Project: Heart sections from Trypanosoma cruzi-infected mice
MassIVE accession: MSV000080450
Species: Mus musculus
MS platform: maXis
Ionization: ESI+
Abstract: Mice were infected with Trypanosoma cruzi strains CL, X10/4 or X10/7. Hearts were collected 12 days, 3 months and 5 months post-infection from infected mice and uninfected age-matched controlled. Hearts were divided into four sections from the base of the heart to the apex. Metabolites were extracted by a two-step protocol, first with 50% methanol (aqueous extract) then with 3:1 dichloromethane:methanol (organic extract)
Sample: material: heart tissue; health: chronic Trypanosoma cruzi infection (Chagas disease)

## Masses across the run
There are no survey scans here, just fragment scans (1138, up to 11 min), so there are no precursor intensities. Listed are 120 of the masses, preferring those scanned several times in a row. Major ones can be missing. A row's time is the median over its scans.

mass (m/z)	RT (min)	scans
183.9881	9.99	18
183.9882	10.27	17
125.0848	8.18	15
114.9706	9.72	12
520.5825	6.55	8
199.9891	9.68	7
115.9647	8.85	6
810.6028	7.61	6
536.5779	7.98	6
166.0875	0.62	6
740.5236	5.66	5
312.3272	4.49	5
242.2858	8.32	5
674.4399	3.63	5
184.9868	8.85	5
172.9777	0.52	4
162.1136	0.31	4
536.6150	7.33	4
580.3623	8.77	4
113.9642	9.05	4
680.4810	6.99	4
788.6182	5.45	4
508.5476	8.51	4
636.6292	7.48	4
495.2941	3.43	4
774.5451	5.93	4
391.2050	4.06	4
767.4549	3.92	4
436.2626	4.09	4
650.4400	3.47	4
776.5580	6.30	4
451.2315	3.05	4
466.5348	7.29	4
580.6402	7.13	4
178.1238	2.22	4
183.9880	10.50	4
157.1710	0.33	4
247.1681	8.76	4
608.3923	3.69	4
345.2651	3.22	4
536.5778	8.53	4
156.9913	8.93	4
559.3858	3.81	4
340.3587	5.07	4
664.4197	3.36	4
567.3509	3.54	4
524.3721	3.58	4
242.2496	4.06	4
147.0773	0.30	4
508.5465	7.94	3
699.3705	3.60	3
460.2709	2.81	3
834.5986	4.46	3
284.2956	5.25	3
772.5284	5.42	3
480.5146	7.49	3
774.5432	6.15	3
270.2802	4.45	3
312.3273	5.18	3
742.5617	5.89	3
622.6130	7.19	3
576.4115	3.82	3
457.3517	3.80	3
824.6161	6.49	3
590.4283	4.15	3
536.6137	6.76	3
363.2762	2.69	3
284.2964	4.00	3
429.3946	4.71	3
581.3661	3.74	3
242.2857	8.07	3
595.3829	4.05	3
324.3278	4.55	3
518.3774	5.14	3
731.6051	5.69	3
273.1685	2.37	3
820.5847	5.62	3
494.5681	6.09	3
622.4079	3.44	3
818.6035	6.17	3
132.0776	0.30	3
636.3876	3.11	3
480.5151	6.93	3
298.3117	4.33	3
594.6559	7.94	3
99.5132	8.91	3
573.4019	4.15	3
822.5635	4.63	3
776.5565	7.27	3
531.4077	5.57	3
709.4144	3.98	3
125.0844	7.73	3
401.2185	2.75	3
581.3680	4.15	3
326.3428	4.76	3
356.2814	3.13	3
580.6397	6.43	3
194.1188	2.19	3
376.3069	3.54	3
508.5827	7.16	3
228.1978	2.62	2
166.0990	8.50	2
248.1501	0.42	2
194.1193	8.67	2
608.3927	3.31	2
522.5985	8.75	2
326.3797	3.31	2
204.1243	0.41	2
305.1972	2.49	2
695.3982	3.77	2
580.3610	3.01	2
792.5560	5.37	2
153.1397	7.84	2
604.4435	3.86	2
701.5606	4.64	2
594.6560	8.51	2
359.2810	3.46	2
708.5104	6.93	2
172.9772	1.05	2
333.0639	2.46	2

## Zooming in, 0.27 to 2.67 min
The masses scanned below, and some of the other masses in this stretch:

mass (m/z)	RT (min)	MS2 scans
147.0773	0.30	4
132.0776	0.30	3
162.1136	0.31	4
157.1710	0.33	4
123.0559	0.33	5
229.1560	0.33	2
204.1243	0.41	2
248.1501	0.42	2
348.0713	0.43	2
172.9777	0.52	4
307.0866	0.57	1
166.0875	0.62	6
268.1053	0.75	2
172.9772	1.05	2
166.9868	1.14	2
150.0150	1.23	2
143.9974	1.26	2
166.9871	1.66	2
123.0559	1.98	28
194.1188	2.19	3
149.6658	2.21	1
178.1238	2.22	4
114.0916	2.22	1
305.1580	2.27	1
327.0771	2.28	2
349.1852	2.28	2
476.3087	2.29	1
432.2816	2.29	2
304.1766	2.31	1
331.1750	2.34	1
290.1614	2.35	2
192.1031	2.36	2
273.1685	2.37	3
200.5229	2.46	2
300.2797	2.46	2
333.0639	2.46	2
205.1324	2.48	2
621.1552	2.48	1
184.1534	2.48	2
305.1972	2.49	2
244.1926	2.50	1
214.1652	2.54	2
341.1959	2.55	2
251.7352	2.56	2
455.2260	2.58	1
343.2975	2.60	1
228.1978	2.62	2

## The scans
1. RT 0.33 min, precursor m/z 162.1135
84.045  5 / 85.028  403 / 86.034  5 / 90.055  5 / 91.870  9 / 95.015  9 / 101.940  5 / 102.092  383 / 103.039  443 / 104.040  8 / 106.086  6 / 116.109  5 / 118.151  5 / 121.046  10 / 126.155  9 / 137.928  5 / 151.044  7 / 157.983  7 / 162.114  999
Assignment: Composition C7H16NO3+; not identified further. Class: Organonitrogen compounds.
Peak assignments:
  m/z 162.114 C7H16NO3+ (precursor)
  m/z 103.039 C4H7O3+ (loss of C3H9N)
  m/z 102.092 C5H12NO+ (loss of C2H4O2)
  m/z 85.028 C4H5O2+

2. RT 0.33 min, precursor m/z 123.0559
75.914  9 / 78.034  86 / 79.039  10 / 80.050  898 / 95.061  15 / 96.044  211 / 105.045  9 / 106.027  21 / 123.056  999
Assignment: Best structure, with high confidence: Nicotinamide, NC(=O)c1cccnc1 (C6H6N2O, [M+H]+). Class: Pyridines and derivatives.
Peak assignments:
  m/z 123.056 C6H7N2O+ (precursor)
  m/z 96.044 C5H6NO+ (loss of HCN)
  m/z 80.050 C5H6N+ (loss of HNCO)
  m/z 78.034 C5H4N+ (loss of CH3NO)
Ranked candidates for C6H6N2O [M+H]+:
  Nicotinamide, NC(=O)c1cccnc1 0.90
  not listed 0.10

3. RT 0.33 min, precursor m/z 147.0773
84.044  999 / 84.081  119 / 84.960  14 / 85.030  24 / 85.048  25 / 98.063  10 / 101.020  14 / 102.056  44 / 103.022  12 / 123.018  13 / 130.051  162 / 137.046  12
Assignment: Glutamine, C5H10N2O3, [M+H]+, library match (level 2). SMILES N=C(O)CCC(N)C(=O)O.
Peak assignments:
  m/z 130.051 C5H8NO3+ (loss of NH3)
  m/z 102.056 C4H8NO2+ (loss of CH3NO)
  m/z 85.030 C4H5O2+ (loss of CH6N2O)
  m/z 84.044 C4H6NO+ (loss of CH5NO2)

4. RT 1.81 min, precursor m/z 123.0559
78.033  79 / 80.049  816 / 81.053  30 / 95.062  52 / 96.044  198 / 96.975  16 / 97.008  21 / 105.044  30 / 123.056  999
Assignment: [M+H]+, C6H6N2O, NC(=O)c1cccnc1, Nicotinamide [level 2] The spectrum does not separate it from Isonicotinamide (NC(=O)c1ccncc1).
Peak assignments:
  m/z 123.056 C6H7N2O+ (precursor)
  m/z 96.044 C5H6NO+ (loss of HCN)
  m/z 80.049 C5H6N+ (loss of HNCO)
  m/z 78.033 C5H4N+ (loss of CH3NO)

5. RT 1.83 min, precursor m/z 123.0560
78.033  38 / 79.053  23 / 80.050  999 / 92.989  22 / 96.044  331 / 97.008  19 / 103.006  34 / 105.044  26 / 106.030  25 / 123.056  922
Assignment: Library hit: Nicotinamide; C6H6N2O; [M+H]+; NC(=O)c1cccnc1. The spectrum does not separate it from Isonicotinamide (NC(=O)c1ccncc1).
Peak assignments:
  m/z 123.056 C6H7N2O+ (precursor)
  m/z 106.030 C6H4NO+ (loss of NH3)
  m/z 96.044 C5H6NO+ (loss of HCN)
  m/z 80.050 C5H6N+ (loss of HNCO)
  m/z 78.033 C5H4N+ (loss of CH3NO)

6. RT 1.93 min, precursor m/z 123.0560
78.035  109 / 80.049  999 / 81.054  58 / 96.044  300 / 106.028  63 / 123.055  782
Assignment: Best structure, with high confidence: Nicotinamide, NC(=O)c1cccnc1 (C6H6N2O, [M+H]+). Class: Pyridines and derivatives.
Peak assignments:
  m/z 123.055 C6H7N2O+ (precursor)
  m/z 106.028 C6H4NO+ (loss of NH3)
  m/z 96.044 C5H6NO+ (loss of HCN)
  m/z 80.049 C5H6N+ (loss of HNCO)
  m/z 78.035 C5H4N+ (loss of CH3NO)
Ranked candidates for C6H6N2O [M+H]+:
  Nicotinamide, NC(=O)c1cccnc1 0.91
  not listed 0.09

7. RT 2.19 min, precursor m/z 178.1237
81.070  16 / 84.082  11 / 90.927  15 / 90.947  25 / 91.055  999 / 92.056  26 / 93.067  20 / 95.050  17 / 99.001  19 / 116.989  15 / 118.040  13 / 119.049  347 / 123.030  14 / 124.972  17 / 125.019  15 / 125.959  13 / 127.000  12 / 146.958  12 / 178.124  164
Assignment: Composition C11H16NO+; not identified further.
Peak assignments:
  m/z 178.124 C11H16NO+ (precursor)
  m/z 119.049 C8H7O+ (loss of C3H9N)
  m/z 91.055 C7H7+ (loss of C4H9NO)
Ranked candidates for C11H16NO [M]+:
  (2-formylphenyl)methyl-trimethylazanium, C[N+](C)(C)Cc1ccccc1C=O 0.38
  (4-formylphenyl)methyl-trimethylazanium, C[N+](C)(C)Cc1ccc(C=O)cc1 0.25
  trimethyl-(2-oxo-1-phenylethyl)azanium, C[N+](C)(C)C(C=O)c1ccccc1 0.05
  trimethyl(phenacyl)azanium, C[N+](C)(C)CC(=O)c1ccccc1 0.05
  not listed 0.27

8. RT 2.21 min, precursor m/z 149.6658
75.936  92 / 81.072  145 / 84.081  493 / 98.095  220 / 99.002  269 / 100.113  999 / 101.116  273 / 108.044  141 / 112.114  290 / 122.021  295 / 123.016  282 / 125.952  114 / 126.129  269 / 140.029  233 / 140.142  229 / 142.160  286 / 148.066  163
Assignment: No confident match or formula.

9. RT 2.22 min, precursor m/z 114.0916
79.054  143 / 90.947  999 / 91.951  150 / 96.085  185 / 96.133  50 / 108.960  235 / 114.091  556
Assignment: Ion formula probably C6H12NO+. This scan alone may not settle the call. Some main peaks are unassigned, so the spectrum may be mixed.

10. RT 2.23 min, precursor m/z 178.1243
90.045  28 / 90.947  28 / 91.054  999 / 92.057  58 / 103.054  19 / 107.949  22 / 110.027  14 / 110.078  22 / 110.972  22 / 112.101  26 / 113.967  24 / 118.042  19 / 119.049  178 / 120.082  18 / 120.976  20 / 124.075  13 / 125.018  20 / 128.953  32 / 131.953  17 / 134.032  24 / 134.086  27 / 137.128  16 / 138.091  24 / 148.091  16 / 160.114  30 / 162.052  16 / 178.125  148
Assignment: Composition C11H16NO+; not identified further.
Peak assignments:
  m/z 178.125 C11H16NO+ (precursor)
  m/z 119.049 C8H7O+ (loss of C3H9N)
  m/z 91.054 C7H7+ (loss of C4H9NO)
Ranked candidates for C11H16NO [M]+:
  (2-formylphenyl)methyl-trimethylazanium, C[N+](C)(C)Cc1ccccc1C=O 0.38
  (4-formylphenyl)methyl-trimethylazanium, C[N+](C)(C)Cc1ccc(C=O)cc1 0.25
  trimethyl-(2-oxo-1-phenylethyl)azanium, C[N+](C)(C)C(C=O)c1ccccc1 0.05
  trimethyl(phenacyl)azanium, C[N+](C)(C)CC(=O)c1ccccc1 0.05
  not listed 0.27

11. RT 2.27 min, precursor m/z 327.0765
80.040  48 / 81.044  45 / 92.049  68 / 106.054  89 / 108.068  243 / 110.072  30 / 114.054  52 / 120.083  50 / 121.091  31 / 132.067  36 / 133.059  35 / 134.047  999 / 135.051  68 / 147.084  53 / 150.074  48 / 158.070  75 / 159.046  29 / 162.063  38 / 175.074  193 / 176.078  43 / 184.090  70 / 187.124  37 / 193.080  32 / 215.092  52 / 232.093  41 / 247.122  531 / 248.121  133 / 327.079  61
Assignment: Formula candidates: C12H15N4O5S+, score 0.21. Precursor loses SO3 to 247.122.

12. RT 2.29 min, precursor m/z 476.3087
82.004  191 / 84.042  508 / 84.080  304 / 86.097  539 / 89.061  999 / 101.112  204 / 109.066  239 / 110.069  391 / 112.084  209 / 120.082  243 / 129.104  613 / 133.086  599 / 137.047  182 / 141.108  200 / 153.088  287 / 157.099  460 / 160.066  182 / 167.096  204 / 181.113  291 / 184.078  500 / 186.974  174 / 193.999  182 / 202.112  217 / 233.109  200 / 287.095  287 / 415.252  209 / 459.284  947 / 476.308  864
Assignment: Ion formula probably C20H46NO11+. This scan alone may not settle the call.

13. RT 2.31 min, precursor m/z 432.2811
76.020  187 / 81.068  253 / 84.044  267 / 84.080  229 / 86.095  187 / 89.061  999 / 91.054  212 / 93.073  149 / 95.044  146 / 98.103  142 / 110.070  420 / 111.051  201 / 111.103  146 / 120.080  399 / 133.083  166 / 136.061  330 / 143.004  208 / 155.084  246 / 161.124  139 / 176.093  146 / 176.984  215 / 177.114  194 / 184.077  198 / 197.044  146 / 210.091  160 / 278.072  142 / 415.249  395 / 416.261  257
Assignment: Ion formula probably C18H42NO10+. The call may need more than this one scan.
Peak assignments:
  m/z 197.044 C9H9O5+
  m/z 176.093 C7H14NO4+
  m/z 155.084 C12H11+
  m/z 91.054 C7H7+
  m/z 89.061 C4H9O2+
  m/z 81.068 C6H9+

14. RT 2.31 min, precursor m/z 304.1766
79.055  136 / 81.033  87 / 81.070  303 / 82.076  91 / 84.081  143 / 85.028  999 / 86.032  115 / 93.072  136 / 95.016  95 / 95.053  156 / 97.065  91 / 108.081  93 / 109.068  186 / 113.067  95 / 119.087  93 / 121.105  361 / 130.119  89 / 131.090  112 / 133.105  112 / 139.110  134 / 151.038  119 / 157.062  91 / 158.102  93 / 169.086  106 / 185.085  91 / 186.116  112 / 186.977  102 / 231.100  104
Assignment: Small ions: 84.081 C5H10N+, 79.055 C6H7+.

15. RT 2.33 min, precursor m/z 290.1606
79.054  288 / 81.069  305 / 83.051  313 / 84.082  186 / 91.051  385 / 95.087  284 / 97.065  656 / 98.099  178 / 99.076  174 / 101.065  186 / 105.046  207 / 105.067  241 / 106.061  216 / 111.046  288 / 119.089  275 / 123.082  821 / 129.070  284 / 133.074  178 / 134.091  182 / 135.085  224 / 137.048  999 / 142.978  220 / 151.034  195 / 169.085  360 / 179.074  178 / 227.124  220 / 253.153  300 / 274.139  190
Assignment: Ion formula probably C13H24NO6+. This scan alone may not settle the call.
Peak assignments:
  m/z 169.085 C9H13O3+ (loss of C4H11NO3)
  m/z 129.070 C10H9+
  m/z 123.082 C8H11O+ (loss of C5H13NO5)
  m/z 97.065 C6H9O+ (loss of C7H15NO5)
  m/z 95.087 C7H11+ (loss of C6H13NO6)
  m/z 84.082 C5H10N+
  m/z 83.051 C5H7O+
  m/z 81.069 C6H9+
  m/z 79.054 C6H7+

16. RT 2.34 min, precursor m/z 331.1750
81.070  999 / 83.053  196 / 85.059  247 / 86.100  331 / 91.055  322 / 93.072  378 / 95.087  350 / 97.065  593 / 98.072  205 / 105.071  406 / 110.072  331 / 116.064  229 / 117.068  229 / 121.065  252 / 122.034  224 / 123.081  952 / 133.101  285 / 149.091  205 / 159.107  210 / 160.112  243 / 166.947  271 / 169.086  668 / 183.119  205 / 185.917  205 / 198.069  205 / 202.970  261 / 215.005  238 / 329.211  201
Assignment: Ion formula probably C16H27O7+. Another ion of the same compound would help confirm this.
Peak assignments:
  m/z 183.119 C14H15+
  m/z 169.086 C9H13O3+ (loss of C7H14O4)
  m/z 133.101 C10H13+ (loss of C6H14O7)
  m/z 123.081 C8H11O+
  m/z 121.065 C8H9O+
  m/z 105.071 C8H9+
  m/z 97.065 C6H9O+
  m/z 95.087 C7H11+
  m/z 93.072 C7H9+
  m/z 91.055 C7H7+
  m/z 81.070 C6H9+

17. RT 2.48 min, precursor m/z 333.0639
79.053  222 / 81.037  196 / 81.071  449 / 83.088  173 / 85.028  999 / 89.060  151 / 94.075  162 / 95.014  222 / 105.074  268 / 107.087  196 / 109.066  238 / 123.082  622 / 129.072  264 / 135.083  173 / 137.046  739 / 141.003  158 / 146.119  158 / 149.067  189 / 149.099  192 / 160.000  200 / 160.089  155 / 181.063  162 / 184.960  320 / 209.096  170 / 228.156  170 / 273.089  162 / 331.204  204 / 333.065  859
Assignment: [M+Na]+ of C12H14N4O4S; best candidate, uncertain: Sulfadimethoxine, COc1cc(NS(=O)(=O)c2ccc(N)cc2)nc(OC)n1. Another ion of the same compound would help confirm this.
Peak assignments:
  m/z 333.065 C12H14N4NaO4S+ (precursor)
  m/z 137.046 C5H5N4O+ (loss of C7H9NaO3S)
  m/z 129.072 C10H9+
  m/z 123.082 C8H11O+
  m/z 109.066 C7H9O+
  m/z 107.087 C8H11+
  m/z 95.014 C5H3O2+
  m/z 89.060 C4H9O2+
  m/z 85.028 C4H5O2+
  m/z 81.071 C6H9+

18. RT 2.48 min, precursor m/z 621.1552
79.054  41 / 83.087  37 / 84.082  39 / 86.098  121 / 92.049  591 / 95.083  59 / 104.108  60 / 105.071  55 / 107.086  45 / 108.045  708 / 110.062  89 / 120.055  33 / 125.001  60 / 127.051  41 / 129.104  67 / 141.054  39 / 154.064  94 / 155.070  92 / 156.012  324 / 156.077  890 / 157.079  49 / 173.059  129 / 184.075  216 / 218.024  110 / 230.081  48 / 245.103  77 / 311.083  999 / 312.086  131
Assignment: Elutes with scan 17, and the two masses fit one molecule, C12H14N4O4S, as [M+Na]+ there and [2M+H]+ here. The ion is then C24H29N8O8S2+.
Peak assignments:
  m/z 156.077 C6H10N3O2+
  m/z 129.104 C6H13N2O+
  m/z 127.051 C5H7N2O2+
  m/z 108.045 C6H6NO+
  m/z 107.086 C8H11+
  m/z 105.071 C8H9+
  m/z 104.108 C5H14NO+
  m/z 92.049 C6H6N+
  m/z 86.098 C5H12N+
  m/z 79.054 C6H7+

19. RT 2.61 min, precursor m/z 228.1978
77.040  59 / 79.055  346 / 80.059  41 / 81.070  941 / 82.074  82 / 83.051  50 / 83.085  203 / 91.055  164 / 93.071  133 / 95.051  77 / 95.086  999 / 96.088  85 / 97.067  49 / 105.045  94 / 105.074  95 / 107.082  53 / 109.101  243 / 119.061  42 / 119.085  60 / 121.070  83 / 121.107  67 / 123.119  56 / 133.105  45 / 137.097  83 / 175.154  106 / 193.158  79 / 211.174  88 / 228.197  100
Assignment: Composition C13H26NO2+; not identified further.
Peak assignments:
  m/z 228.197 C13H26NO2+ (precursor)
  m/z 193.158 C13H21O+ (loss of H2O + NH3)
  m/z 119.085 C9H11+
  m/z 109.101 C8H13+ (loss of C5H13NO2)
  m/z 95.086 C7H11+ (loss of C6H15NO2)
  m/z 95.051 C6H7O+
  m/z 93.071 C7H9+
  m/z 91.055 C7H7+
  m/z 83.085 C6H11+ (loss of C7H15NO2)
  m/z 83.051 C5H7O+ (loss of C8H19NO)
  m/z 81.070 C6H9+ (loss of C7H17NO2)
  m/z 79.055 C6H7+
  m/z 77.040 C6H5+

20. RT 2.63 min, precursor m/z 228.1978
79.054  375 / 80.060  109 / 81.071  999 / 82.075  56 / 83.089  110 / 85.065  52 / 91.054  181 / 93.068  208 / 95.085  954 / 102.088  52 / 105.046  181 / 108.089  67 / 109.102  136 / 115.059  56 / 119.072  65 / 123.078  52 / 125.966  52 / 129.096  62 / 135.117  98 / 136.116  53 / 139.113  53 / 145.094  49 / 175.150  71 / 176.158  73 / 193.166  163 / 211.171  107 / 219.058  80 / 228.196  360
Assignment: Composition C13H26NO2+; not identified further.
Peak assignments:
  m/z 228.196 C13H26NO2+ (precursor)
  m/z 211.171 C13H23O2+ (loss of NH3)
  m/z 175.150 C13H19+ (loss of 2 H2O + NH3)
  m/z 139.113 C9H15O+ (loss of C4H11NO)
  m/z 135.117 C10H15+
  m/z 109.102 C8H13+ (loss of C5H13NO2)
  m/z 95.085 C7H11+ (loss of C6H15NO2)
  m/z 91.054 C7H7+
  m/z 85.065 C5H9O+ (loss of C8H17NO)
  m/z 81.071 C6H9+ (loss of C7H17NO2)
  m/z 79.054 C6H7+

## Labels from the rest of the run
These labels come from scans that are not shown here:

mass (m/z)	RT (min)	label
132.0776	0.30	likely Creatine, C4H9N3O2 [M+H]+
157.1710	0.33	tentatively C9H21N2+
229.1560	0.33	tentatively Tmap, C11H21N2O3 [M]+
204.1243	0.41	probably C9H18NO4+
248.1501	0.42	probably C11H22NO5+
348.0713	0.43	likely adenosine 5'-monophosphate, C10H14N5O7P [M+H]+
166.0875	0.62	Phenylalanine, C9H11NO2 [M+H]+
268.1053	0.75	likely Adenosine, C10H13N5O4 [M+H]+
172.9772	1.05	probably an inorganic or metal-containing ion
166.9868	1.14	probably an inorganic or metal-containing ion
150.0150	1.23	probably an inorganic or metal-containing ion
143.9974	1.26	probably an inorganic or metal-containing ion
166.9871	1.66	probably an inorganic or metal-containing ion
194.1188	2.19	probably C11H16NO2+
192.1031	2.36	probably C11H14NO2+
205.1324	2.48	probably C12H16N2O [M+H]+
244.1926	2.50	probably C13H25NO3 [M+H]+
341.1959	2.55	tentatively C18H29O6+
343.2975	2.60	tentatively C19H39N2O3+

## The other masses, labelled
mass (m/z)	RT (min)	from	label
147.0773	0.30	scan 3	putatively Glutamine, C5H10N2O3 [M+H]+
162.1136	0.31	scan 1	C7H16NO3+
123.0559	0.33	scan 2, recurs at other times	Nicotinamide, C6H6N2O [M+H]+ (perhaps background, or a peak's tail)
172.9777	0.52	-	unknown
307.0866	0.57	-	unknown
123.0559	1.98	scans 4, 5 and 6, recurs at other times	putatively Nicotinamide or an isomer, C6H6N2O [M+H]+ (perhaps background, or a peak's tail)
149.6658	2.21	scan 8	unknown
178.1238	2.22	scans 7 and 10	C11H16NO+
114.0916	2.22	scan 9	tentatively C6H12NO+ (the spectrum may be mixed)
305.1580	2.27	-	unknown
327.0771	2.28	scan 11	unknown
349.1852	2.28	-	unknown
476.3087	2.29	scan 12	tentatively C20H46NO11+
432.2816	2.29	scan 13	tentatively C18H42NO10+
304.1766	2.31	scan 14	unknown
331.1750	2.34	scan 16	tentatively C16H27O7+
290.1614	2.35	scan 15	tentatively C13H24NO6+
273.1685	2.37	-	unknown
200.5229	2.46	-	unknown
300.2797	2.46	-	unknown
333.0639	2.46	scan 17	tentatively Sulfadimethoxine, C12H14N4O4S [M+Na]+, often an added standard
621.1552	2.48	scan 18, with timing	probably [2M+H]+ of the molecule that gives 333.0639 (tentatively Sulfadimethoxine), often an added standard
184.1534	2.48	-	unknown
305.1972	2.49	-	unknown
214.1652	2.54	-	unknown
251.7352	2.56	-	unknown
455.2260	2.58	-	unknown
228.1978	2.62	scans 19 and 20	C13H26NO2+

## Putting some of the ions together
- At 2.46 min, 2 masses probably come from one molecule, tentatively Sulfadimethoxine (C12H14N4O4S), often an added standard: 333.0639 [M+Na]+ and 621.1552 [2M+H]+.